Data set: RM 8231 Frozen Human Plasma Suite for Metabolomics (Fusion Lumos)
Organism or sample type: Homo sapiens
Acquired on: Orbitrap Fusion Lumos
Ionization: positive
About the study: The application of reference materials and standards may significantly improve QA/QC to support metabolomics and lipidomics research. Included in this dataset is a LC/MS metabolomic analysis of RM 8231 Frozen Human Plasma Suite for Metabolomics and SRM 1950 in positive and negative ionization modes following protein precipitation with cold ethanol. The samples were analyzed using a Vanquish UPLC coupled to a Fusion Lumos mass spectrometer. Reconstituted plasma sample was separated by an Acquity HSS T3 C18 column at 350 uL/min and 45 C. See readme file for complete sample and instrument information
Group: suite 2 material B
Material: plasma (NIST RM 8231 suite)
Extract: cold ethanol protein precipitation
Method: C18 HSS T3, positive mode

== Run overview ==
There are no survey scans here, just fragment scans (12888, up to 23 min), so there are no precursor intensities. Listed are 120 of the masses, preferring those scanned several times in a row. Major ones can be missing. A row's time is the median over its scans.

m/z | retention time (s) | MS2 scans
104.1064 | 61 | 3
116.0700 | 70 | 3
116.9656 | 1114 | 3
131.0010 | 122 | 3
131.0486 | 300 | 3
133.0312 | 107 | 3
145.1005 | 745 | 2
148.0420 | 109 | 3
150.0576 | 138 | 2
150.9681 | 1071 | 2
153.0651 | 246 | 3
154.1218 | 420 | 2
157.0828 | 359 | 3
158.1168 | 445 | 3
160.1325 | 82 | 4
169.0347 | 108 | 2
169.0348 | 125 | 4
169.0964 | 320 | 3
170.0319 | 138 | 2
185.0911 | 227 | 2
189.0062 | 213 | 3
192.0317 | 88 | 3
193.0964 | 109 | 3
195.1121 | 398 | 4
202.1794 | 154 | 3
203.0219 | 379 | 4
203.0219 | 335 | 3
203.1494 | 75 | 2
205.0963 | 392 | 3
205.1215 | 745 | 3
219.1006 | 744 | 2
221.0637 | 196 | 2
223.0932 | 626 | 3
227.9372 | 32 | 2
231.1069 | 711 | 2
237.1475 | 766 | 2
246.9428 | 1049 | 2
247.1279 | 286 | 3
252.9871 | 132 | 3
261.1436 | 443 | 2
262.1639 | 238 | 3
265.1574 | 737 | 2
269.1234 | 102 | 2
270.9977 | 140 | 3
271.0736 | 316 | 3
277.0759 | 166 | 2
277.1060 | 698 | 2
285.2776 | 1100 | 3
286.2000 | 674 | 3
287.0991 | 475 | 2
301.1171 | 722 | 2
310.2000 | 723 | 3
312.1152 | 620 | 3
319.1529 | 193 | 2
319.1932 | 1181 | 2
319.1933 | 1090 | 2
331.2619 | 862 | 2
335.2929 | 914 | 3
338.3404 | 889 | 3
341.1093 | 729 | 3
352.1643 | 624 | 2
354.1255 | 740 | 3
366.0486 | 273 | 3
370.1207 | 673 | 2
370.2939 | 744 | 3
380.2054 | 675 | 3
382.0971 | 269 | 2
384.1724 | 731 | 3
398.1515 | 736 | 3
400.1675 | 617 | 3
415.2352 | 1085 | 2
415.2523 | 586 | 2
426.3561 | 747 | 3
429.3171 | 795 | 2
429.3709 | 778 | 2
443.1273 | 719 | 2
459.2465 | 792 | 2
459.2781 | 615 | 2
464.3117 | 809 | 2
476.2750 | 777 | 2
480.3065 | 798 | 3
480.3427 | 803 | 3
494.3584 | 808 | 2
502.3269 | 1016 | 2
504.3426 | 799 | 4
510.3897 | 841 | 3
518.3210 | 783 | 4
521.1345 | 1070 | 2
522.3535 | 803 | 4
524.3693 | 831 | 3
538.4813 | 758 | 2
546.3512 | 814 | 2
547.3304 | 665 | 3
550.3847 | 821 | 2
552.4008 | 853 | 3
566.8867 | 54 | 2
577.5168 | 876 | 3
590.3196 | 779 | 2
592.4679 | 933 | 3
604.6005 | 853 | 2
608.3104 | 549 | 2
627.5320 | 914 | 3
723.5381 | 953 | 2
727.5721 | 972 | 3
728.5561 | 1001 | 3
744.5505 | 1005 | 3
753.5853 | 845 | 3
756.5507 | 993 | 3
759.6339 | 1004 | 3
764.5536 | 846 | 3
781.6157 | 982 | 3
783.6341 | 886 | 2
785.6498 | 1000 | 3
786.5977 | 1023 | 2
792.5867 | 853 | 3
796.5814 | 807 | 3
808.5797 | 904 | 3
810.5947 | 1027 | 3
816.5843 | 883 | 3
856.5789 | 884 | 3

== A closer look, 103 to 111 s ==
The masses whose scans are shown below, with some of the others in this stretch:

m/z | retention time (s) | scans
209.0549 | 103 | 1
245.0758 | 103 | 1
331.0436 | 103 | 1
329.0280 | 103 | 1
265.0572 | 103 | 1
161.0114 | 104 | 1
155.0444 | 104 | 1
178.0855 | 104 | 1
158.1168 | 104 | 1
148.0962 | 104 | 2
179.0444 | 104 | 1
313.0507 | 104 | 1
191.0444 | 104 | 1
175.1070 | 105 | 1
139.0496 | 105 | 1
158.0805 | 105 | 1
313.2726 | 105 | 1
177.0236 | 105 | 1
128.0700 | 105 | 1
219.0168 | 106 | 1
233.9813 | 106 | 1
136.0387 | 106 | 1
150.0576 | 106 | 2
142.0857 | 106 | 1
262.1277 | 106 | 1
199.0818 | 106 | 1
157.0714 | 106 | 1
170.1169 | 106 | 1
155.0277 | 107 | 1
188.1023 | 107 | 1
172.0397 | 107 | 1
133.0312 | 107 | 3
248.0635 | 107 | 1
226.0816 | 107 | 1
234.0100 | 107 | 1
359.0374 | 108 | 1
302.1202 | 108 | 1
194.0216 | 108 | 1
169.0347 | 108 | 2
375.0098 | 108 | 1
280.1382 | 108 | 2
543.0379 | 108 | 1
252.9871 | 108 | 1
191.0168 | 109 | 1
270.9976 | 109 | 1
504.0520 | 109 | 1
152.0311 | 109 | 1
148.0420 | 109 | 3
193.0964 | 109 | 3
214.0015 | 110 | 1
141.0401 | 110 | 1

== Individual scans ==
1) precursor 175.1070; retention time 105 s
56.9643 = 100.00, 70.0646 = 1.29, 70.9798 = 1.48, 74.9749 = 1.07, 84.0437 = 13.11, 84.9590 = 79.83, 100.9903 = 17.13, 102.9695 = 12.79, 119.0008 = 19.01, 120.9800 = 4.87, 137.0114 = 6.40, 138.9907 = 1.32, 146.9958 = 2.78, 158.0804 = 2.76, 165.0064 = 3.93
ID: Ion formula C7H15N2O3+; adduct and structure open. Much of the strong signal is not assigned to this ion.

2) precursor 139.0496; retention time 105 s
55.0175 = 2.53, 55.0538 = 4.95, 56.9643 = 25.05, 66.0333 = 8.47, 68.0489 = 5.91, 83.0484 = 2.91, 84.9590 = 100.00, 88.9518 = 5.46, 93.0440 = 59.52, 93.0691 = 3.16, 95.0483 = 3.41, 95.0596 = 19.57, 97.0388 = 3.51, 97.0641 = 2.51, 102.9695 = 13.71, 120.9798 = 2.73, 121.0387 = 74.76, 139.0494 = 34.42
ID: Ion formula C6H7N2O2+; adduct and structure open. Estimated probability 1.00.
Peak formulas, by exact mass: 55.0538 = C4H7+ (loss of C2N2O2) | 66.0333 = C4H4N+ (loss of C2H3NO2) | 68.0489 = C4H6N+ (loss of C2HNO2) | 93.0440 = C5H5N2+ (loss of CH2O2) | 95.0596 = C5H7N2+ (loss of CO2) | 121.0387 = C6H5N2O+ (loss of H2O) | 139.0494 = C6H7N2O2+ (precursor)

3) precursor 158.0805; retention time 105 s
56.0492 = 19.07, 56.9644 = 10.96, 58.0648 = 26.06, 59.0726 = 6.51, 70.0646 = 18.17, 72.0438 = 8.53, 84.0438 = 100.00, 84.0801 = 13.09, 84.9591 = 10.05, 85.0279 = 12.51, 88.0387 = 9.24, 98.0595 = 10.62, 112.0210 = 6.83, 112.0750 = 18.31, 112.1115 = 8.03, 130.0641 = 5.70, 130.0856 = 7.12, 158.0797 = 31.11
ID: Likely formula C7H11NO3 ([M+H]+, ion C7H12NO3+). Estimated probability 0.70.
Peak formulas, by exact mass: 56.0492 = C3H6N+ | 58.0648 = C3H8N+ | 70.0646 = C4H8N+ (loss of C3H4O3) | 72.0438 = C3H6NO+ (loss of C4H6O2) | 84.0438 = C4H6NO+ (loss of C3H6O2) | 84.0801 = C5H10N+ (loss of C2H2O3) | 85.0279 = C4H5O2+ (loss of C3H7NO) | 88.0387 = C3H6NO2+ (loss of C4H6O) | 98.0595 = C5H8NO+ (loss of C2H4O2) | 112.0750 = C6H10NO+ (loss of CH2O2) | 130.0856 = C6H12NO2+ (loss of CO) | 158.0797 = C7H12NO3+ (precursor)

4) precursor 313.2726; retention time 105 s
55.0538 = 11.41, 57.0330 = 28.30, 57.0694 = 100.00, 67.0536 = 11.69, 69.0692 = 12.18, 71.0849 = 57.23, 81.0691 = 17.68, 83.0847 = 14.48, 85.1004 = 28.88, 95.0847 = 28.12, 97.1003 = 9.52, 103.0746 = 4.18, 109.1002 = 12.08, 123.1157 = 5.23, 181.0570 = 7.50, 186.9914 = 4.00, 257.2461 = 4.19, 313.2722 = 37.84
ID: Ion formula C19H37O3+; adduct and structure open. Estimated probability 1.00. Likely class: Glycerolipids.
Peak formulas, by exact mass: 55.0538 = C4H7+ | 57.0330 = C3H5O+ | 57.0694 = C4H9+ | 67.0536 = C5H7+ | 69.0692 = C5H9+ | 71.0849 = C5H11+ | 81.0691 = C6H9+ | 83.0847 = C6H11+ | 85.1004 = C6H13+ | 95.0847 = C7H11+ | 97.1003 = C7H13+ | 103.0746 = C5H11O2+ | 109.1002 = C8H13+ | 123.1157 = C9H15+ | 257.2461 = C16H33O2+ (loss of C3H4O) | 313.2722 = C19H37O3+ (precursor)

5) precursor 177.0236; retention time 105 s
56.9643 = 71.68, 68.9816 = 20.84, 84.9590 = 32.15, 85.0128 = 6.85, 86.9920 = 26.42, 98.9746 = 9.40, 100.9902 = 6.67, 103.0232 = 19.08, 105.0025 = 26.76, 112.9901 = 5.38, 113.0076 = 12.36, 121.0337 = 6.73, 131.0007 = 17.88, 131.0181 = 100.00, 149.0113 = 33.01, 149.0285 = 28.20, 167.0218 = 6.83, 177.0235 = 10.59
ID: Precursor loses CO to 149.0285, CH2O2 to 131.0181, CH2O2 + H2O to 113.0076, C2H2O3 to 103.0232. Formula: undetermined. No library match.

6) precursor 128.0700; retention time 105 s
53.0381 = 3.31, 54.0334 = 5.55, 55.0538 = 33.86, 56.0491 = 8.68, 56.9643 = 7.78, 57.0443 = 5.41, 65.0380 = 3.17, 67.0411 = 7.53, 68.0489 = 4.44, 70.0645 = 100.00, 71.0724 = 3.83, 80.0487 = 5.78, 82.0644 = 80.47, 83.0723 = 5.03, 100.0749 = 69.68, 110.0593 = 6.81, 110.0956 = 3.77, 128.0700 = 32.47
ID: Ion formula C6H10NO2+; adduct and structure open. Estimated probability 0.99.
Peak formulas, by exact mass: 54.0334 = C3H4N+ (loss of C3H6O2) | 55.0538 = C4H7+ (loss of C2H3NO2) | 56.0491 = C3H6N+ (loss of C3H4O2) | 68.0489 = C4H6N+ (loss of C2H4O2) | 70.0645 = C4H8N+ (loss of C2H2O2) | 80.0487 = C5H6N+ (loss of CH4O2) | 82.0644 = C5H8N+ (loss of CH2O2) | 100.0749 = C5H10NO+ (loss of CO) | 110.0593 = C6H8NO+ (loss of H2O) | 128.0700 = C6H10NO2+ (precursor)

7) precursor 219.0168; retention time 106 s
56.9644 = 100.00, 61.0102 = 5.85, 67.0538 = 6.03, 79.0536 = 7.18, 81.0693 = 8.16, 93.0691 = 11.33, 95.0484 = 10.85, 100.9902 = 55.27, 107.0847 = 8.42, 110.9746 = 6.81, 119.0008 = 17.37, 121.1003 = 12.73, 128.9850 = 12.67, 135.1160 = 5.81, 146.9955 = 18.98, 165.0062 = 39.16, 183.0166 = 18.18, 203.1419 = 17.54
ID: Precursor loses C6H10O5 to 56.9644. Low-mass fragments fit 67.0538 C5H7+. Formula: undetermined. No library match.

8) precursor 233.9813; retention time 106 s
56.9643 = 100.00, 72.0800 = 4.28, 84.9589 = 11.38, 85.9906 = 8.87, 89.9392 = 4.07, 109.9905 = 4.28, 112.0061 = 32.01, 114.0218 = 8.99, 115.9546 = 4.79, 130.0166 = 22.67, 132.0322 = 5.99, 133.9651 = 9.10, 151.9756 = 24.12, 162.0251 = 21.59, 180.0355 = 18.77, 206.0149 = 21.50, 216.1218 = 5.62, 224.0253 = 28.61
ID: Likely inorganic or metal-containing ion. A better scan would help confirm this. Estimated probability 0.78.

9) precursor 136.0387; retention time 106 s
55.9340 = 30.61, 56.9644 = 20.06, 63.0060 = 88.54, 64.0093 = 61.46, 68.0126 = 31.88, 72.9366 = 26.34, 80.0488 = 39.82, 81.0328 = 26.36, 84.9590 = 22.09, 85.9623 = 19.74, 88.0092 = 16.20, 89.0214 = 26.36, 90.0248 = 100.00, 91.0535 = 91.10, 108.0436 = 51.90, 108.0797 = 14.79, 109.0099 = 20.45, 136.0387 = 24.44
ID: Likely formula C7H5NO2 ([M+H]+, ion C7H6NO2+). Much of the strong signal is not assigned to this ion.

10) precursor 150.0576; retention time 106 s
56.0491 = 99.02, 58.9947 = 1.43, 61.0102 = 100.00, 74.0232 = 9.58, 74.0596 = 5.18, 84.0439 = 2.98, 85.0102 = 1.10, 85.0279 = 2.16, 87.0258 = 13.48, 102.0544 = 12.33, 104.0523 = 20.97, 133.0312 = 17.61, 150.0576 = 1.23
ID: Methionine, C5H11NO2S, [M+H]+, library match (level 2). SMILES CSCCC(N)C(=O)O A positional isomer or stereoisomer could give the same spectrum. Belongs to Organic acids and derivatives / Carboxylic acids and derivatives.
Peak formulas, by exact mass: 56.0491 = C3H6N+ (loss of C2H6O2S) | 58.9947 = C2H3S+ (loss of C3H9NO2) | 61.0102 = C2H5S+ (loss of C3H7NO2) | 74.0232 = C2H4NO2+ (loss of C3H8S) | 74.0596 = C3H8NO+ (loss of C2H4OS) | 84.0439 = C4H6NO+ | 85.0279 = C4H5O2+ | 87.0258 = C4H7S+ (loss of CH5NO2) | 102.0544 = C4H8NO2+ (loss of CH4S) | 104.0523 = C4H10NS+ (loss of CH2O2) | 133.0312 = C5H9O2S+ (loss of NH3) | 150.0576 = C5H12NO2S+ (precursor)

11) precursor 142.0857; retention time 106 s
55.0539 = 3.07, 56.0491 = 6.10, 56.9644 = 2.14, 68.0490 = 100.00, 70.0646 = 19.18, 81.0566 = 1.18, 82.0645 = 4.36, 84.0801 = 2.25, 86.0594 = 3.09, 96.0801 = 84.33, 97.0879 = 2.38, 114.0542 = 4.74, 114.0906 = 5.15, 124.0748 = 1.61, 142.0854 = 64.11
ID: Ion formula C7H12NO2+; adduct and structure open. Estimated probability 1.00. Likely class: Carboxylic acids and derivatives. May be an in-source fragment.
Peak formulas, by exact mass: 56.0491 = C3H6N+ (loss of C4H6O2) | 68.0490 = C4H6N+ (loss of C3H6O2) | 70.0646 = C4H8N+ (loss of C3H4O2) | 82.0645 = C5H8N+ (loss of C2H4O2) | 96.0801 = C6H10N+ (loss of CH2O2) | 114.0542 = C5H8NO2+ (loss of C2H4) | 114.0906 = C6H12NO+ (loss of CO) | 142.0854 = C7H12NO2+ (precursor)

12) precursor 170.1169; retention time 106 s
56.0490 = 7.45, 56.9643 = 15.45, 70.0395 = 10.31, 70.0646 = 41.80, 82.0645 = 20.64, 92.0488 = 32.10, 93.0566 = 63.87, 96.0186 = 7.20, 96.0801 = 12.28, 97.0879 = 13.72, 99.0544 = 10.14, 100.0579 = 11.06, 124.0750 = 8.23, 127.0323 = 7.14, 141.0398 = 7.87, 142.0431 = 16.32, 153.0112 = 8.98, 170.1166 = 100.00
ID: Likely formula C9H15NO2 ([M+H]+, ion C9H16NO2+). Estimated probability 0.90.
Peak formulas, by exact mass: 56.0490 = C3H6N+ | 70.0646 = C4H8N+ | 82.0645 = C5H8N+ (loss of C4H8O2) | 92.0488 = C6H6N+ | 93.0566 = C6H7N+• | 96.0801 = C6H10N+ (loss of C3H6O2) | 124.0750 = C7H10NO+ (loss of C2H6O) | 170.1166 = C9H16NO2+ (precursor)

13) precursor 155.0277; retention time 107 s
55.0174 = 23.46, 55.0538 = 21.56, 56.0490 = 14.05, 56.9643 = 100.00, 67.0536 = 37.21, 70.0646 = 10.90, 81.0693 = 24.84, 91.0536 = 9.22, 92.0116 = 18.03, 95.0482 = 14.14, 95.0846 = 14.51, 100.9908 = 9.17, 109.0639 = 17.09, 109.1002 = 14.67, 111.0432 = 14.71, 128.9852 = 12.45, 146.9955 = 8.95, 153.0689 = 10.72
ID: Low-mass fragments fit 95.0482 C6H7O+, 67.0536 C5H7+, 56.0490 C3H6N+, 55.0538 C4H7+, 55.0174 C3H3O+. Formula: undetermined. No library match.

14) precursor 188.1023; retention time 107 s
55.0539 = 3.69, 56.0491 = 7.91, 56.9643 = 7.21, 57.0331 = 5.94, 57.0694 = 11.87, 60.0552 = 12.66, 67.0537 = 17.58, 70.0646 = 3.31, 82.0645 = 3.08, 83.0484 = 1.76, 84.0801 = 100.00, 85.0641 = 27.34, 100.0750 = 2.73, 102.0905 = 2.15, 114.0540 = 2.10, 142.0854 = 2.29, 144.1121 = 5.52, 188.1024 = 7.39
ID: Likely formula C7H13N3O3 ([M+H]+, ion C7H14N3O3+). Estimated probability 0.86.
Possible structures for C7H13N3O3 [M+H]+ (probability): 6-(diaminomethylideneamino)-2-oxohexanoic acid, NC(N)=NCCCCC(=O)C(=O)O 37% | 5-guanidino-3-methyl-2-oxopentanoic acid, CC(CCNC(=N)N)C(=O)C(=O)O 10% | something else 53%
Peak formulas, by exact mass: 56.0491 = C3H6N+ | 57.0331 = C3H5O+ | 57.0694 = C4H9+ | 67.0537 = C5H7+ | 84.0801 = C5H10N+ | 85.0641 = C5H9O+ | 144.1121 = C6H14N3O+ (loss of CO2) | 188.1024 = C7H14N3O3+ (precursor)

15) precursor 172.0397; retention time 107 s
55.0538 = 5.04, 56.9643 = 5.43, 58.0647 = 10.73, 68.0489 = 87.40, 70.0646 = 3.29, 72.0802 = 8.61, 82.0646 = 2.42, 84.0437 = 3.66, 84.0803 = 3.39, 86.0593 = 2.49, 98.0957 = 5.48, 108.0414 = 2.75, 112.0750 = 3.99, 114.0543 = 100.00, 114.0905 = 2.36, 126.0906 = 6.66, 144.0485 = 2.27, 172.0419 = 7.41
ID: Appears at about the same time as scan 10, and the two masses fit one molecule, C5H11NO2S, as [M+H]+ there and [M+Na]+ here. [M+Na]+ of C5H11NO2S, probably Methionine, CSCCC(N)C(=O)O. Estimated probability 0.86. Likely class: Carboxylic acids and derivatives. This ion alone may not settle the call.
Peak formulas, by exact mass: 55.0538 = C4H7+ | 58.0647 = C3H8N+ | 68.0489 = C4H6N+ | 72.0802 = C4H10N+ (loss of CHNaO2S) | 114.0543 = C5H8NO2+

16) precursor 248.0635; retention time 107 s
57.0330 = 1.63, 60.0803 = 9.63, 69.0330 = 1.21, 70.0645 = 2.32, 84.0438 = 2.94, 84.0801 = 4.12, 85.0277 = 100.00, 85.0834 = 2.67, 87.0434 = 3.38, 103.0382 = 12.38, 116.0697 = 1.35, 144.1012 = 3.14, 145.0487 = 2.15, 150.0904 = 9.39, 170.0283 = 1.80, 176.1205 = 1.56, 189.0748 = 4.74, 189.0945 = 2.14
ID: [M+Na]+ of C9H11N3O4; best candidate, uncertain: Ancitabine, N=c1ccn2c(n1)OC1C(O)C(CO)OC12. This ion alone may not settle the call. Estimated probability 0.52.
Peak formulas, by exact mass: 84.0801 = C5H10N+ | 85.0277 = C4H5O2+ | 103.0382 = C4H7O3+

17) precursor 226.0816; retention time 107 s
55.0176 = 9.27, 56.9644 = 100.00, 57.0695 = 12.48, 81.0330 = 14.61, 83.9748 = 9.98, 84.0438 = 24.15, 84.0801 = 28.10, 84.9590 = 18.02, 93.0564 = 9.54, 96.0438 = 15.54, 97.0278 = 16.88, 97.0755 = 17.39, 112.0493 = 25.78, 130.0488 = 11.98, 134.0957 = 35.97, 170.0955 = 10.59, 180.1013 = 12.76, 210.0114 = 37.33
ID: Comes out with scan 16, and together they fit one molecule, C9H11N3O4, as [M+Na]+ there and [M+H]+ here. The ion is then C9H12N3O4+.

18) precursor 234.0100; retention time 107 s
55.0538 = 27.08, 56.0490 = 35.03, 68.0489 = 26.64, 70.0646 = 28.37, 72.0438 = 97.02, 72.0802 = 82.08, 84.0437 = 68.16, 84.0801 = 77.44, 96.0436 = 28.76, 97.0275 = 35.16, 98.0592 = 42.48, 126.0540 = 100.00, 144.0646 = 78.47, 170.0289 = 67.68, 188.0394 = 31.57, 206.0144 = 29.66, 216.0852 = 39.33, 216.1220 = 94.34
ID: Reads as calcium adduct ion (CaC6H12NO4S+). A better scan would help confirm this. Estimated probability 0.80.

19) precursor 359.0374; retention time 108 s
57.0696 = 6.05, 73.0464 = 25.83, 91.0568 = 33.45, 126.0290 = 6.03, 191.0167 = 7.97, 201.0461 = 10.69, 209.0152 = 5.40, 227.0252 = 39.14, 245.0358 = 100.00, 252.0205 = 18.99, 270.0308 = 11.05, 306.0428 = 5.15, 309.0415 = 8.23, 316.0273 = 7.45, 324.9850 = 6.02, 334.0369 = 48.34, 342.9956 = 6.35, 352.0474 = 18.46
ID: Low-mass fragments fit 57.0696 C4H9+. Formula: undetermined. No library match.

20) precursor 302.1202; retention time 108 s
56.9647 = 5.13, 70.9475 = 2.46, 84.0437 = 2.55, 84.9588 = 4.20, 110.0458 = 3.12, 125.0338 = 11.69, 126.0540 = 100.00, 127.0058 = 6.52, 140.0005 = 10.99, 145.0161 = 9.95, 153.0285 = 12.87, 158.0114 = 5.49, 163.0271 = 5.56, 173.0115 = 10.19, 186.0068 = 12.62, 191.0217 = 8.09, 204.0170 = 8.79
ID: Likely formula C11H21NO7 ([M+Na]+, ion C11H21NNaO7+). A better scan would help confirm this. Estimated probability 0.84.
Possible structures for C11H21NO7 [M+Na]+ (probability): CC(C)C(NC(C=O)C(O)C(O)C(O)CO)C(=O)O 11% | N-(1-deoxy-fructopyranos-1-yl)-valine betaine, CC(C)C(NCC1(O)OCC(O)C(O)C1O)C(=O)O 4% | something else 85%
Peak formulas, by exact mass: 126.0540 = C6H8NO2+

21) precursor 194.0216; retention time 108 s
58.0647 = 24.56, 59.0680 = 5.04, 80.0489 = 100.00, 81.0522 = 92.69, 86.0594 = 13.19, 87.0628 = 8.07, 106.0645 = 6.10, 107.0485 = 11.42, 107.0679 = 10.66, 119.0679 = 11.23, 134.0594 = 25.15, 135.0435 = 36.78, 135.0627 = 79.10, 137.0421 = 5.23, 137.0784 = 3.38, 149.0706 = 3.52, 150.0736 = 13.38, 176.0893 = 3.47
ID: Elutes with scan 10, and the two masses fit one molecule, C5H11NO2S, as [M+H]+ there and [M+2Na-H]+ here. Going by this scan only: Low-mass fragments fit 86.0594 C4H8NO+, 80.0489 C5H6N+, 58.0647 C3H8N+. Formula: undetermined. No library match.

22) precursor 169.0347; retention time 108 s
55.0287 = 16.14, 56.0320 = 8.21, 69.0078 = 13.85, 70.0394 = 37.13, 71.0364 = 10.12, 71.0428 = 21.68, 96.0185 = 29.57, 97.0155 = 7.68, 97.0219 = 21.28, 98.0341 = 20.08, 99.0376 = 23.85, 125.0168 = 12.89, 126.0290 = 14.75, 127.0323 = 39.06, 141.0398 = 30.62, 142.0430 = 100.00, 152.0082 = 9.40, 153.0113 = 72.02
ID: Ion formula C5H5N4O3+; adduct and structure open. Much of the strong signal is not assigned to this ion.

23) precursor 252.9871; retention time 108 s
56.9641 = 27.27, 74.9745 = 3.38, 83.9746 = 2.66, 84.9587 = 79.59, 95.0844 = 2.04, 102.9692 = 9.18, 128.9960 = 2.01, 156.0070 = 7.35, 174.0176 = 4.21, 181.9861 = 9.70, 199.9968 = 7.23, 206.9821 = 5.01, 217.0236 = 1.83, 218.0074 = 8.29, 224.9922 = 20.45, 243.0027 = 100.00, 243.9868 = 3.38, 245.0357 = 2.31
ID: Reads as calcium adduct ion (CaC6H5N4O5+). Estimated probability 0.62.

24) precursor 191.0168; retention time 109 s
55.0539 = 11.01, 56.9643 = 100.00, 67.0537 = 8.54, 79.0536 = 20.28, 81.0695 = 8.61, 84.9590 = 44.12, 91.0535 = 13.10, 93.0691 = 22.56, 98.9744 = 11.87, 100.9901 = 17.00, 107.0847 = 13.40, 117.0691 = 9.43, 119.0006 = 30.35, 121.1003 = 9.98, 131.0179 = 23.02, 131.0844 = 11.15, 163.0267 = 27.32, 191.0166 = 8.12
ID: Ion formula C5H4N4NaO3+; adduct and structure open. This ion alone may not settle the call. Much of the strong signal is not assigned to this ion.

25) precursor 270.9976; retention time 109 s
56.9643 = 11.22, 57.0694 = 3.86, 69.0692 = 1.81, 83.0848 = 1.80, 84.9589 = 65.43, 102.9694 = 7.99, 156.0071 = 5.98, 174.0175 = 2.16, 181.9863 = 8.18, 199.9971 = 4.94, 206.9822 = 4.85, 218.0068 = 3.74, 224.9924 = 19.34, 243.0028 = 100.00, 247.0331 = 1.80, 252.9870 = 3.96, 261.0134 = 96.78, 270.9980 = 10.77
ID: Reads as calcium adduct ion (CaC6H7N4O6+). Estimated probability 0.55.

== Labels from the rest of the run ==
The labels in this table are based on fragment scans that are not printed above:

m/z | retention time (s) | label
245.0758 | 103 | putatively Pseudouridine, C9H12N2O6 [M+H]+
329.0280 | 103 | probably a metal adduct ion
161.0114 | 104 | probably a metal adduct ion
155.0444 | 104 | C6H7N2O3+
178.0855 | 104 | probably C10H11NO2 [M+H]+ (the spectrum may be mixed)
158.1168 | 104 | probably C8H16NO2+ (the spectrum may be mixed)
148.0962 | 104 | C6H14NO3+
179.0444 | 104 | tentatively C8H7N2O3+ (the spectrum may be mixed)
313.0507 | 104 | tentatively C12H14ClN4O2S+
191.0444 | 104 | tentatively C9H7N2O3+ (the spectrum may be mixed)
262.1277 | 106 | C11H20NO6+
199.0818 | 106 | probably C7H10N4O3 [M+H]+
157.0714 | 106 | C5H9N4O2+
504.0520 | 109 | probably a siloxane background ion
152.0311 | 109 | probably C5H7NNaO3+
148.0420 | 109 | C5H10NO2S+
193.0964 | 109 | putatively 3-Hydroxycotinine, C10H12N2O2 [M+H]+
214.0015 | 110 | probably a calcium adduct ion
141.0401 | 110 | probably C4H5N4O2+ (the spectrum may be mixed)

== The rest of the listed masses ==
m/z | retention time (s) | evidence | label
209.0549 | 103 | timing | probably [M+H-2H2O]+ of the molecule that gives 245.0758 (putatively Pseudouridine)
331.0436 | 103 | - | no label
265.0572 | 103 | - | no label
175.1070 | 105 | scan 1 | probably C7H15N2O3+ (the spectrum may be mixed)
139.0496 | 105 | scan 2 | C6H7N2O2+
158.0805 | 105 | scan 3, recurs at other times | probably C7H11NO3 [M+H]+ (perhaps background, or a peak's tail)
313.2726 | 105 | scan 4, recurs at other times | C19H37O3+ (perhaps background, or a peak's tail)
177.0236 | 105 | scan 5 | no label
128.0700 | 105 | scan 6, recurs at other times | C6H10NO2+ (perhaps background, or a peak's tail)
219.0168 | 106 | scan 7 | no label
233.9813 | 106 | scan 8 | probably an inorganic or metal-containing ion
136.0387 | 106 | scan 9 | probably C7H5NO2 [M+H]+ (the spectrum may be mixed)
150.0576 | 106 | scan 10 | putatively Methionine, C5H11NO2S [M+H]+
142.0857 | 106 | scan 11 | C7H12NO2+
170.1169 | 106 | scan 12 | probably C9H15NO2 [M+H]+
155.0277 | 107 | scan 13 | no label
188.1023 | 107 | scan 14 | probably C7H13N3O3 [M+H]+
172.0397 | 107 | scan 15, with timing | probably [M+Na]+ of the molecule that gives 150.0576 (putatively Methionine)
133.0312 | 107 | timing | probably [M+H-NH3]+ of the molecule that gives 150.0576 (putatively Methionine)
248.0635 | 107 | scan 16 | tentatively Ancitabine, C9H11N3O4 [M+Na]+
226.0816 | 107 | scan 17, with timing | probably [M+H]+ of the molecule that gives 248.0635 (tentatively Ancitabine)
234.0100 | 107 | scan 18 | probably a calcium adduct ion
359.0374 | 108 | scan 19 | no label
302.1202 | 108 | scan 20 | probably C11H21NO7 [M+Na]+
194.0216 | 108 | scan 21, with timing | probably [M+2Na-H]+ of the molecule that gives 150.0576 (putatively Methionine)
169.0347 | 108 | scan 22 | probably C5H5N4O3+ (the spectrum may be mixed)
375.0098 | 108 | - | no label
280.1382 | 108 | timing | probably [M+H]+ of the molecule that gives 302.1202 (C11H21NO7)
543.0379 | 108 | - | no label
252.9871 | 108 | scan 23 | probably a calcium adduct ion
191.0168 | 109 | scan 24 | probably C5H4N4NaO3+ (the spectrum may be mixed)
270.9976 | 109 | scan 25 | probably a calcium adduct ion

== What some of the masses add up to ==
- At 103 s, 2 masses probably come from one molecule, putatively Pseudouridine (C9H12N2O6): 245.0758 [M+H]+ and 209.0549 [M+H-2H2O]+.
- At 106 s, 4 masses probably come from one molecule, putatively Methionine (C5H11NO2S): 150.0576 [M+H]+, 172.0397 [M+Na]+, 194.0216 [M+2Na-H]+ and 133.0312 [M+H-NH3]+.
- At 107 s, 2 masses probably come from one molecule, tentatively Ancitabine (C9H11N3O4): 248.0635 [M+Na]+ and 226.0816 [M+H]+.
- At 108 s, 2 masses probably come from one molecule, C11H21NO7: 302.1202 [M+Na]+ and 280.1382 [M+H]+.